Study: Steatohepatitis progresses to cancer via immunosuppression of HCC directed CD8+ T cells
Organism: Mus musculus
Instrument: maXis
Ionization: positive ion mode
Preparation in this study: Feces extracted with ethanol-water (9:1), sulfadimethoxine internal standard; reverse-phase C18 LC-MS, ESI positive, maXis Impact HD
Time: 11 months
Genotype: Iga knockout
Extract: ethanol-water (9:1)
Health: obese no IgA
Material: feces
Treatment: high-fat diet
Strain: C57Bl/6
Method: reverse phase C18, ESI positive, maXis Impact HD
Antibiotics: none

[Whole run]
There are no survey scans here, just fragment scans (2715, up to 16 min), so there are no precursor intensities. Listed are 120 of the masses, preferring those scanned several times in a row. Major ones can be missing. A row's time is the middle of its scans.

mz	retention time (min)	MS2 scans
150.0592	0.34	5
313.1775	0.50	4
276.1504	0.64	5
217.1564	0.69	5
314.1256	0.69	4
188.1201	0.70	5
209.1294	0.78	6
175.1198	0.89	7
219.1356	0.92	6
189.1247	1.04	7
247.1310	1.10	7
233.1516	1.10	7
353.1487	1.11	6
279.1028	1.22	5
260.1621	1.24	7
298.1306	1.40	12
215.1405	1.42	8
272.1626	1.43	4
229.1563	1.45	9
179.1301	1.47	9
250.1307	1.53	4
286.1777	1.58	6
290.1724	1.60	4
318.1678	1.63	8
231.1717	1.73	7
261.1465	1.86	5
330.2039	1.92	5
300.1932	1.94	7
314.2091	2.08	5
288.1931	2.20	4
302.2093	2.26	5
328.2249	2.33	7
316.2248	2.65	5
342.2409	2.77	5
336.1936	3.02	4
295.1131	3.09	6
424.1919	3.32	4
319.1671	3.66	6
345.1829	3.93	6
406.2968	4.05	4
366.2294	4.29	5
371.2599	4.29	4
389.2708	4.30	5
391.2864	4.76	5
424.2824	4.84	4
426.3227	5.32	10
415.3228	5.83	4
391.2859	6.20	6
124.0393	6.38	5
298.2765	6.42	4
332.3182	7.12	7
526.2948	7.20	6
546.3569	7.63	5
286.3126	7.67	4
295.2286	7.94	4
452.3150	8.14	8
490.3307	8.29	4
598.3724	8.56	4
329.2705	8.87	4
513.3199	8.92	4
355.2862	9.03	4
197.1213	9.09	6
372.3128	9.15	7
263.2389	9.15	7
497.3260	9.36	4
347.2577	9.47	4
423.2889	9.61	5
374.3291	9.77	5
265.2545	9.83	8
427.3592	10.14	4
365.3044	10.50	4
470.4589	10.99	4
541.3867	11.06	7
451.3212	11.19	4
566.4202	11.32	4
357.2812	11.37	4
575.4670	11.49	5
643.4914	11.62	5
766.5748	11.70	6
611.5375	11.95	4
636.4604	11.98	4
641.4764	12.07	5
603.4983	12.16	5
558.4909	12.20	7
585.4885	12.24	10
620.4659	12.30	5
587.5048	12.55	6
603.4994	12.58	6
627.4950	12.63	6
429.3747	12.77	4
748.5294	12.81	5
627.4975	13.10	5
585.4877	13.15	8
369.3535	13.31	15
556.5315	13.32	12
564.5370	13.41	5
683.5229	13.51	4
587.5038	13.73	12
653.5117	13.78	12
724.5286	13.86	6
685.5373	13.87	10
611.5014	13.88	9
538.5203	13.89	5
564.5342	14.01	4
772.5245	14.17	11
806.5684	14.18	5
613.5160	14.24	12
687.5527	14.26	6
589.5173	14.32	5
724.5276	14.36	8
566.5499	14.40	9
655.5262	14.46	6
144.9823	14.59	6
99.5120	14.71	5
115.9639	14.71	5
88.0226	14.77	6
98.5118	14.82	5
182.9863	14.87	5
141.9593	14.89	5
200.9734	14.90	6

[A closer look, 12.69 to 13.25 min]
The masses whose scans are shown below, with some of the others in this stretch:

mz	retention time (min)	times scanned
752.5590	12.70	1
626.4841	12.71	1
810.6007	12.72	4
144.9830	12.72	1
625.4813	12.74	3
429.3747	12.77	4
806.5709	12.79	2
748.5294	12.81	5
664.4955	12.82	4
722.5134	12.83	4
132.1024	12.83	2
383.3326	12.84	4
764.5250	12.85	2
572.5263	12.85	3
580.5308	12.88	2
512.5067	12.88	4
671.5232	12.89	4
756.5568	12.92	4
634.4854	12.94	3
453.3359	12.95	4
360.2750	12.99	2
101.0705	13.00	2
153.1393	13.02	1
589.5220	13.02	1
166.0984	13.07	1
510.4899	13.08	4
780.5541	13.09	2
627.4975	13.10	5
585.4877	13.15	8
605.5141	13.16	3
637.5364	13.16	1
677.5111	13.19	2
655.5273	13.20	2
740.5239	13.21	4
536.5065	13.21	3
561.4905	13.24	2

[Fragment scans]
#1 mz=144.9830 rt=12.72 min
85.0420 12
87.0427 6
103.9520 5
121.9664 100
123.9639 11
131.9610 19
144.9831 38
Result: Likely inorganic or metal-containing ion. Estimated probability 0.80.

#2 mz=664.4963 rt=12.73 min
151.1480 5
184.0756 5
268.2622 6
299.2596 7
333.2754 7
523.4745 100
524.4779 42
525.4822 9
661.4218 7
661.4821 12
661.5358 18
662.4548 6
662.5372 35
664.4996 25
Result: Tentative composition C35H71NO8P+. Estimated probability 0.84. Class: Glycerophospholipids.
Assigned peaks:
523.4745 C33H63O4+
299.2596 C18H35O3+
268.2622 C17H34NO+
184.0756 C12H10NO+
151.1480 C11H19+

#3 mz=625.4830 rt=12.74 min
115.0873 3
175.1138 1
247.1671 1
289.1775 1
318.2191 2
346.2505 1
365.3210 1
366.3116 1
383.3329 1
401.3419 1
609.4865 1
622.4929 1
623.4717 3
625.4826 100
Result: Tentative composition C38H66NaO5+. Another ion of the same compound would help confirm this. Estimated probability 0.88.
Assigned peaks:
625.4826 C38H66NaO5+ precursor
383.3329 C27H43O+

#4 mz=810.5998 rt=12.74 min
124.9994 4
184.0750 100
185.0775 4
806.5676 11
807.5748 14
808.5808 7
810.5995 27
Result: Level 3: PC 38:4 | C46H84NO8P | [M+H]+. Sum composition; the individual chains are not resolved.

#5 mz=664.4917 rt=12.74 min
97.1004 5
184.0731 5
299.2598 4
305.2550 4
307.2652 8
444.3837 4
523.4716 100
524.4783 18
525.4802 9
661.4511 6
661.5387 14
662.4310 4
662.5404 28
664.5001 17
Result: Fragments are those of a phosphatidylethanolamine. Mass fits PE 30:0, C35H70NO8P, as [M+H]+.
Assigned peaks:
523.4716 C33H63O4+
307.2652 C20H35O2+
97.1004 C7H13+

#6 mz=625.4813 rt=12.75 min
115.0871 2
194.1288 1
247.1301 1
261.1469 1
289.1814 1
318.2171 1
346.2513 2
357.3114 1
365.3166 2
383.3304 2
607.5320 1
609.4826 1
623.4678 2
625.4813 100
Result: Tentative composition C38H66NaO5+. Another ion of the same compound would help confirm this. Estimated probability 0.71.
Assigned peaks:
625.4813 C38H66NaO5+ precursor
357.3114 C23H42NaO+
289.1814 C18H25O3+
247.1301 C13H20NaO3+

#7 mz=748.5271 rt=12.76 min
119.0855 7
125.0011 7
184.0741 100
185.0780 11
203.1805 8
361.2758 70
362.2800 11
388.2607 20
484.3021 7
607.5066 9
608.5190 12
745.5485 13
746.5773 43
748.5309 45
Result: Tentative composition C43H75NO7P+. Estimated probability 0.86.
Assigned peaks:
748.5309 C43H75NO7P+ precursor
608.5190 C37H71NO3P+
361.2758 C23H37O3+
203.1805 C15H23+
125.0011 C2H6O4P+
119.0855 C9H11+

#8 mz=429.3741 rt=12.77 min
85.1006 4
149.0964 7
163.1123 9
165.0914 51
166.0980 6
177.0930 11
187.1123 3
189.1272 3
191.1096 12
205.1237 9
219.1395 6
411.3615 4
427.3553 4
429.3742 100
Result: The ion is C29H49O2+. Estimated probability 0.99. Class: Prenol lipids.
Ranked candidates:
12% Cc1c(C)c2c(c(C)c1O)C=CC(C)(CCCC(C)CCCC(C)CCCC(C)C)O2 as [M+H]+
9% Tocopherylquinone, CC1=C(C)C(=O)C(CCC(C)(O)CCCC(C)CCCC(C)CCCC(C)C)=C(C)C1=O as [M+H-H2O]+
4% Cc1c(C)c2c(c(C)c1O)CCC(C)(CCCC(C)CCCC(C)CCCC(C)(C)O)O2 as [M+H-H2O]+
3% 13-hydroxy-alpha-tocopherol, Cc1c(C)c2c(c(C)c1O)CCC(C)(CCCC(C)CCCC(C)CCCC(C)CO)O2 as [M+H-H2O]+
72% not listed
Assigned peaks:
429.3742 C29H49O2+ precursor
411.3615 C29H47O+
219.1395 C14H19O2+
205.1237 C13H17O2+
189.1272 C13H17O+
187.1123 C13H15O+
165.0914 C10H13O2+
163.1123 C11H15O+
149.0964 C10H13O+
85.1006 C6H13+

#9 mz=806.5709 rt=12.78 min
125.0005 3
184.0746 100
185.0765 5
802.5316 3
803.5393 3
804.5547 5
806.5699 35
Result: Fragments are those of a phosphatidylcholine. Mass fits PC 38:6, C46H80NO8P, as [M+H]+. Only the total of carbons and double bonds is known.

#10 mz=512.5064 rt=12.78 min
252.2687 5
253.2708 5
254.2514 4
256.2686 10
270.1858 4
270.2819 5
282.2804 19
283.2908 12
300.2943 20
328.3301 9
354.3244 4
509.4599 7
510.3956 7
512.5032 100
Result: Tentative composition C32H66NO3+. This scan alone may not settle the call.

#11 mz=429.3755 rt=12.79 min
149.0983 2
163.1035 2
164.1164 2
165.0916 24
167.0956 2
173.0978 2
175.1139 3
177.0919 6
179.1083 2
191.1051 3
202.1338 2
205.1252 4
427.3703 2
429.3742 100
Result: Tentative composition C29H49O2+. Estimated probability 0.88.
Assigned peaks:
429.3742 C29H49O2+ precursor
191.1051 C12H15O2+
179.1083 C11H15O2+
177.0919 C11H13O2+
173.0978 C12H13O+
165.0916 C10H13O2+

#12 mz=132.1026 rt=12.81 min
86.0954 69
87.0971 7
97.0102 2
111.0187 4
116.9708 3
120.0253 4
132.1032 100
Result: Tentatively Leucine, CC(C)CC(N)C(=O)O or a related isomer (C6H13NO2, [M+H]+). This scan alone may not settle the call. Estimated probability 0.58.
Assigned peaks:
132.1032 C6H14NO2+ precursor
86.0954 C5H12N+

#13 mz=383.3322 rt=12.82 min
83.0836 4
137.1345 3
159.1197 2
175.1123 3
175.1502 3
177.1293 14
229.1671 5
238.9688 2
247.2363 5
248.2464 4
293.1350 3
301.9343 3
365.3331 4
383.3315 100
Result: Tentative composition C27H43O+. This scan alone may not settle the call.

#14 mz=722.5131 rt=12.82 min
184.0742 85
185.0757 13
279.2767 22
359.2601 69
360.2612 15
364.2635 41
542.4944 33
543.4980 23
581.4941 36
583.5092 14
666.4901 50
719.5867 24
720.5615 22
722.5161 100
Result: Tentative composition C41H73NO7P+. Estimated probability 0.89.
Assigned peaks:
722.5161 C41H73NO7P+ precursor
666.4901 C38H69NO6P+
583.5092 C39H67O3+
581.4941 C39H65O3+
542.4944 C36H64NO2+
359.2601 C23H35O3+

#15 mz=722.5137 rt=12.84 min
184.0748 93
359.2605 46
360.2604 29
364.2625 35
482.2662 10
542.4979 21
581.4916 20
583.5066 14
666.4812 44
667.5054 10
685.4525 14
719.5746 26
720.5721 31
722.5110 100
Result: Tentative composition C41H73NO7P+. Estimated probability 0.80. Class: Glycerophospholipids.
Assigned peaks:
722.5110 C41H73NO7P+ precursor
667.5054 C39H72O6P+
666.4812 C38H69NO6P+
583.5066 C39H67O3+
482.2662 C25H41NO6P+
359.2605 C23H35O3+

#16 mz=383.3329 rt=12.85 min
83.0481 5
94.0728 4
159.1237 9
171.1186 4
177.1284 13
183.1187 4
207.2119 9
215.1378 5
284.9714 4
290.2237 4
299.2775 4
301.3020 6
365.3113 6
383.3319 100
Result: Tentative composition C27H43O+. This scan alone may not settle the call.

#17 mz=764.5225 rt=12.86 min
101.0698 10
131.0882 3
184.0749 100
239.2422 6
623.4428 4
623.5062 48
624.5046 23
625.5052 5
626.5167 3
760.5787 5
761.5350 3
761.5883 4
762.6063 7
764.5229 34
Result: The ion is C43H75NO8P+. Estimated probability 0.99. Class: Glycerophospholipids.
Assigned peaks:
764.5229 C43H75NO8P+ precursor
623.5062 C41H67O4+
623.4428 C36H64O6P+

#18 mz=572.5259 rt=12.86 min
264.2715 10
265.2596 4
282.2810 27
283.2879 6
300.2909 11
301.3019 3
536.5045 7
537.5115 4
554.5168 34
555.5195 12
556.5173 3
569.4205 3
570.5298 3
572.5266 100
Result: Ion C34H70NO5+, likely [M+H]+ of C34H69NO5; structure open. Estimated probability 0.97.
Assigned peaks:
572.5266 C34H70NO5+ precursor
554.5168 C34H68NO4+
536.5045 C34H66NO3+
300.2909 C18H38NO2+
282.2810 C18H36NO+

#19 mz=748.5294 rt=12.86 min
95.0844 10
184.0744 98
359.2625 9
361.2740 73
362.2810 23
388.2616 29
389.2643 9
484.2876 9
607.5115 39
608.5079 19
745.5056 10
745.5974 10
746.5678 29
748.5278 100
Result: Tentative composition C43H75NO7P+. Estimated probability 0.86.
Assigned peaks:
748.5278 C43H75NO7P+ precursor
607.5115 C41H67O3+
361.2740 C23H37O3+
95.0844 C7H11+

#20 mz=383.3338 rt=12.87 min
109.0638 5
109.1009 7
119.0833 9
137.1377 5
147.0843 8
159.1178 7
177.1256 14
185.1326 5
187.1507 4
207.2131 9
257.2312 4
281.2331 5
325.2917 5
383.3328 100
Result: Tentative composition C27H43O+. This scan alone may not settle the call.

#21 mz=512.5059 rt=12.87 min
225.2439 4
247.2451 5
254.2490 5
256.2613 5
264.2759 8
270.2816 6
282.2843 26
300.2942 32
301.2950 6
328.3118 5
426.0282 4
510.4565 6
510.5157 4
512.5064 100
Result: Tentative composition C32H66NO3+.

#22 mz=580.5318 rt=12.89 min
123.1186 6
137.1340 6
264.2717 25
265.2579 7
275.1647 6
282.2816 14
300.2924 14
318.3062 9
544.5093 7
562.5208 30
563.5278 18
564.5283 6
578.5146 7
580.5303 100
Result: Ion C36H70NO4+, likely [M+H]+ of C36H69NO4; structure open.

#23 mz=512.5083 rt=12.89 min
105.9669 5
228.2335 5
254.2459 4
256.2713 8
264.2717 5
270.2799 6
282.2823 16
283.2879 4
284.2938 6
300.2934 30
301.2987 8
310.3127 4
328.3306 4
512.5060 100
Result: Tentative composition C32H66NO3+. This scan alone may not settle the call.

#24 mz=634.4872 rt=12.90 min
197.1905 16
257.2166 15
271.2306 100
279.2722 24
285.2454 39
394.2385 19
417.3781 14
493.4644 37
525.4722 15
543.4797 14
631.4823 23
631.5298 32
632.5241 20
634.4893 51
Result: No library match. No confident formula. Neutral losses: C2H8NO4P to 493.4644.

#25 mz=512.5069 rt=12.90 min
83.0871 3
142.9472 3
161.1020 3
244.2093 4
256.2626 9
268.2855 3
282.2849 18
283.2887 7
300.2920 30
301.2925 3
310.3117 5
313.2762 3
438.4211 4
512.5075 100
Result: Tentative composition C32H66NO3+. Estimated probability 0.55.
Assigned peaks:
512.5075 C32H66NO3+ precursor
313.2762 C19H37O3+
310.3117 C20H40NO+
300.2920 C18H38NO2+
256.2626 C16H34NO+
83.0871 C6H11+

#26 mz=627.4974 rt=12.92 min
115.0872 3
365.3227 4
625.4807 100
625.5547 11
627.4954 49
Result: Tentative composition C40H67O5+. This scan alone may not settle the call.

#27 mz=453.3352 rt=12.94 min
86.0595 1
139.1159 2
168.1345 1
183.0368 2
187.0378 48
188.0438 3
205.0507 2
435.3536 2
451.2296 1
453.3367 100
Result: Tentative composition C28H46NaO3+. Estimated probability 0.58.
Ranked candidates for C28H46O3 [M+Na]+:
11% Cc1c(O)cc2c(c1C=O)OC(C)(CCCC(C)CCCC(C)CCCC(C)C)CC2
10% Cc1cc(O)c(C=O)c2c1OC(C)(CCCC(C)CCCC(C)CCCC(C)C)CC2
6% CC(=O)c1c(O)ccc2c1OC(C)(CCCC(C)CCCC(C)CCCC(C)C)CC2
4% CC(=O)c1cc2c(cc1O)OC(C)(CCCC(C)CCCC(C)CCCC(C)C)CC2
69% not listed

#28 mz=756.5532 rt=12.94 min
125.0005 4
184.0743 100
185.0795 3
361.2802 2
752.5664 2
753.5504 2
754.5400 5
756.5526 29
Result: [M+H]+ of PC 34:3, C42H78NO8P (rule-based lipid annotation).
Assigned peaks:
756.5526 C42H79NO8P+ precursor
125.0005 C2H6O4P+

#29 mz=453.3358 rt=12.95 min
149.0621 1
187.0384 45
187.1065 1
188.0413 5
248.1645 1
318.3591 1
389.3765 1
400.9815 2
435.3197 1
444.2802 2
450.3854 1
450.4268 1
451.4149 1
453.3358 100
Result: Tentative composition C30H45O3+. This scan alone may not settle the call. Estimated probability 0.72.
Assigned peaks:
453.3358 C30H45O3+ precursor
187.0384 C11H7O3+

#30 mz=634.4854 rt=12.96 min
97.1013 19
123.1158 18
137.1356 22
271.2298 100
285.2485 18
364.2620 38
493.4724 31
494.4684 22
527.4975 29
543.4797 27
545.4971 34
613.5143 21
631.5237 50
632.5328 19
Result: Tentative composition C34H69NO7P+. Estimated probability 0.58.
Assigned peaks:
364.2620 C18H39NO4P+
123.1158 C9H15+
97.1013 C7H13+

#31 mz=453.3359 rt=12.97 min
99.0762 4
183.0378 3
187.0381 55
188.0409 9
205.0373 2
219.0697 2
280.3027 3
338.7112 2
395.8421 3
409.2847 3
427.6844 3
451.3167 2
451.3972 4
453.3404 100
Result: Tentative composition C30H45O3+. This scan alone may not settle the call. Estimated probability 0.69.
Assigned peaks:
453.3404 C30H45O3+ precursor
187.0381 C11H7O3+

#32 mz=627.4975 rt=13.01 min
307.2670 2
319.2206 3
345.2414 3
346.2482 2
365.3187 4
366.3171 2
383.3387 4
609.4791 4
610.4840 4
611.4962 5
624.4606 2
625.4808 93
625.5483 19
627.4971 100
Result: Tentative composition C40H67O5+. This scan alone may not settle the call.

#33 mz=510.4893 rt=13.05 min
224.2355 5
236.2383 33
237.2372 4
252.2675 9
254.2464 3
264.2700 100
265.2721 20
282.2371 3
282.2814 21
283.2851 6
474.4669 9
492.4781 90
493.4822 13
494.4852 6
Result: [M+H]+ of Cer 32:1;O2, C32H63NO3 (rule-based lipid annotation).
Assigned peaks:
492.4781 C32H62NO2+
474.4669 C32H60NO+
282.2814 C18H36NO+
264.2700 C18H34N+
252.2675 C17H34N+
236.2383 C16H30N+
224.2355 C15H30N+

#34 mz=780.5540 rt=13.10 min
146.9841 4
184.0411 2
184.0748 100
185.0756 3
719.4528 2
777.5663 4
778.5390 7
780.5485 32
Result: Ion C44H79NO8P+, likely [M+H]+ of C44H78NO8P; structure open. Estimated probability 0.94.
Assigned peaks:
780.5485 C44H79NO8P+ precursor
146.9841 C4H4O4P+

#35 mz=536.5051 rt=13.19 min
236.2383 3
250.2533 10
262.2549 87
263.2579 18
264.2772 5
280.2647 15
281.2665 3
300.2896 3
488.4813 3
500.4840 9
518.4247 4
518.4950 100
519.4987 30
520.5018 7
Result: Ion C34H66NO3+, likely [M+H]+ of C34H65NO3; structure open. Estimated probability 1.00.
Assigned peaks:
518.4950 C34H64NO2+
500.4840 C34H62NO+
280.2647 C18H34NO+
262.2549 C18H32N+
250.2533 C17H32N+

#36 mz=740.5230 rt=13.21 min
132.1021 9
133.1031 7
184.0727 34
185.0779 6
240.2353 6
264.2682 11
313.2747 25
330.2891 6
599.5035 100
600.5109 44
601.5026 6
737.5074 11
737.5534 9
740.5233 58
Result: The ion is C41H75NO8P+. Estimated probability 1.00.
Assigned peaks:
740.5233 C41H75NO8P+ precursor
600.5109 C35H71NO4P+
599.5035 C39H67O4+
313.2747 C19H37O3+
264.2682 C18H34N+
184.0727 C5H15NO4P+
132.1021 C6H14NO2+

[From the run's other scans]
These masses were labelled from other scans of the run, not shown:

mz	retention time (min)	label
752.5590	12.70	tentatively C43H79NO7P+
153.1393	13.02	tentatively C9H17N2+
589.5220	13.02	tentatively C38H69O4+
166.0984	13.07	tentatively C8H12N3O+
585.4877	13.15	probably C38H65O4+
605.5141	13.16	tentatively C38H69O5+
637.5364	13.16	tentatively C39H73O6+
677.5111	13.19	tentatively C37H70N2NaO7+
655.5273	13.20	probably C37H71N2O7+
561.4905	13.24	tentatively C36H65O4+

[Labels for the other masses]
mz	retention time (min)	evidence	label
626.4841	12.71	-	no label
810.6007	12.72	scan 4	PC 38:4, C46H84NO8P [M+H]+
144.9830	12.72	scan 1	probably an inorganic or metal-containing ion
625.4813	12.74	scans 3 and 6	tentatively C38H66NaO5+
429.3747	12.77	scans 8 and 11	C29H49O2+
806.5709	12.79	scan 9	PC 38:6, C46H80NO8P [M+H]+
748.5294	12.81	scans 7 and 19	tentatively C43H75NO7P+
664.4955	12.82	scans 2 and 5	PE 30:0, C35H70NO8P [M+H]+
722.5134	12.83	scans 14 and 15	tentatively C41H73NO7P+
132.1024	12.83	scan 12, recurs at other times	tentatively Leucine or an isomer, C6H13NO2 [M+H]+ (perhaps background, or a peak's tail)
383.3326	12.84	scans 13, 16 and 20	tentatively C27H43O+
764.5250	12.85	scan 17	C43H75NO8P+
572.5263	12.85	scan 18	probably C34H69NO5 [M+H]+
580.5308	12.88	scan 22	probably C36H69NO4 [M+H]+
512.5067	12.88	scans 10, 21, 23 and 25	tentatively C32H66NO3+
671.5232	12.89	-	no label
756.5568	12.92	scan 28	PC 34:3, C42H78NO8P [M+H]+
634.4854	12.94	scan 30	tentatively C34H69NO7P+
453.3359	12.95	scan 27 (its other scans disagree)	tentatively C28H46NaO3+
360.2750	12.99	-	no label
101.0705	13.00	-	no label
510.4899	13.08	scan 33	Cer 32:1;O2, C32H63NO3 [M+H]+
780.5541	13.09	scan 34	probably C44H78NO8P [M+H]+
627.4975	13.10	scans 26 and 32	tentatively C40H67O5+
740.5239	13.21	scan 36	C41H75NO8P+
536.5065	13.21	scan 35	probably C34H65NO3 [M+H]+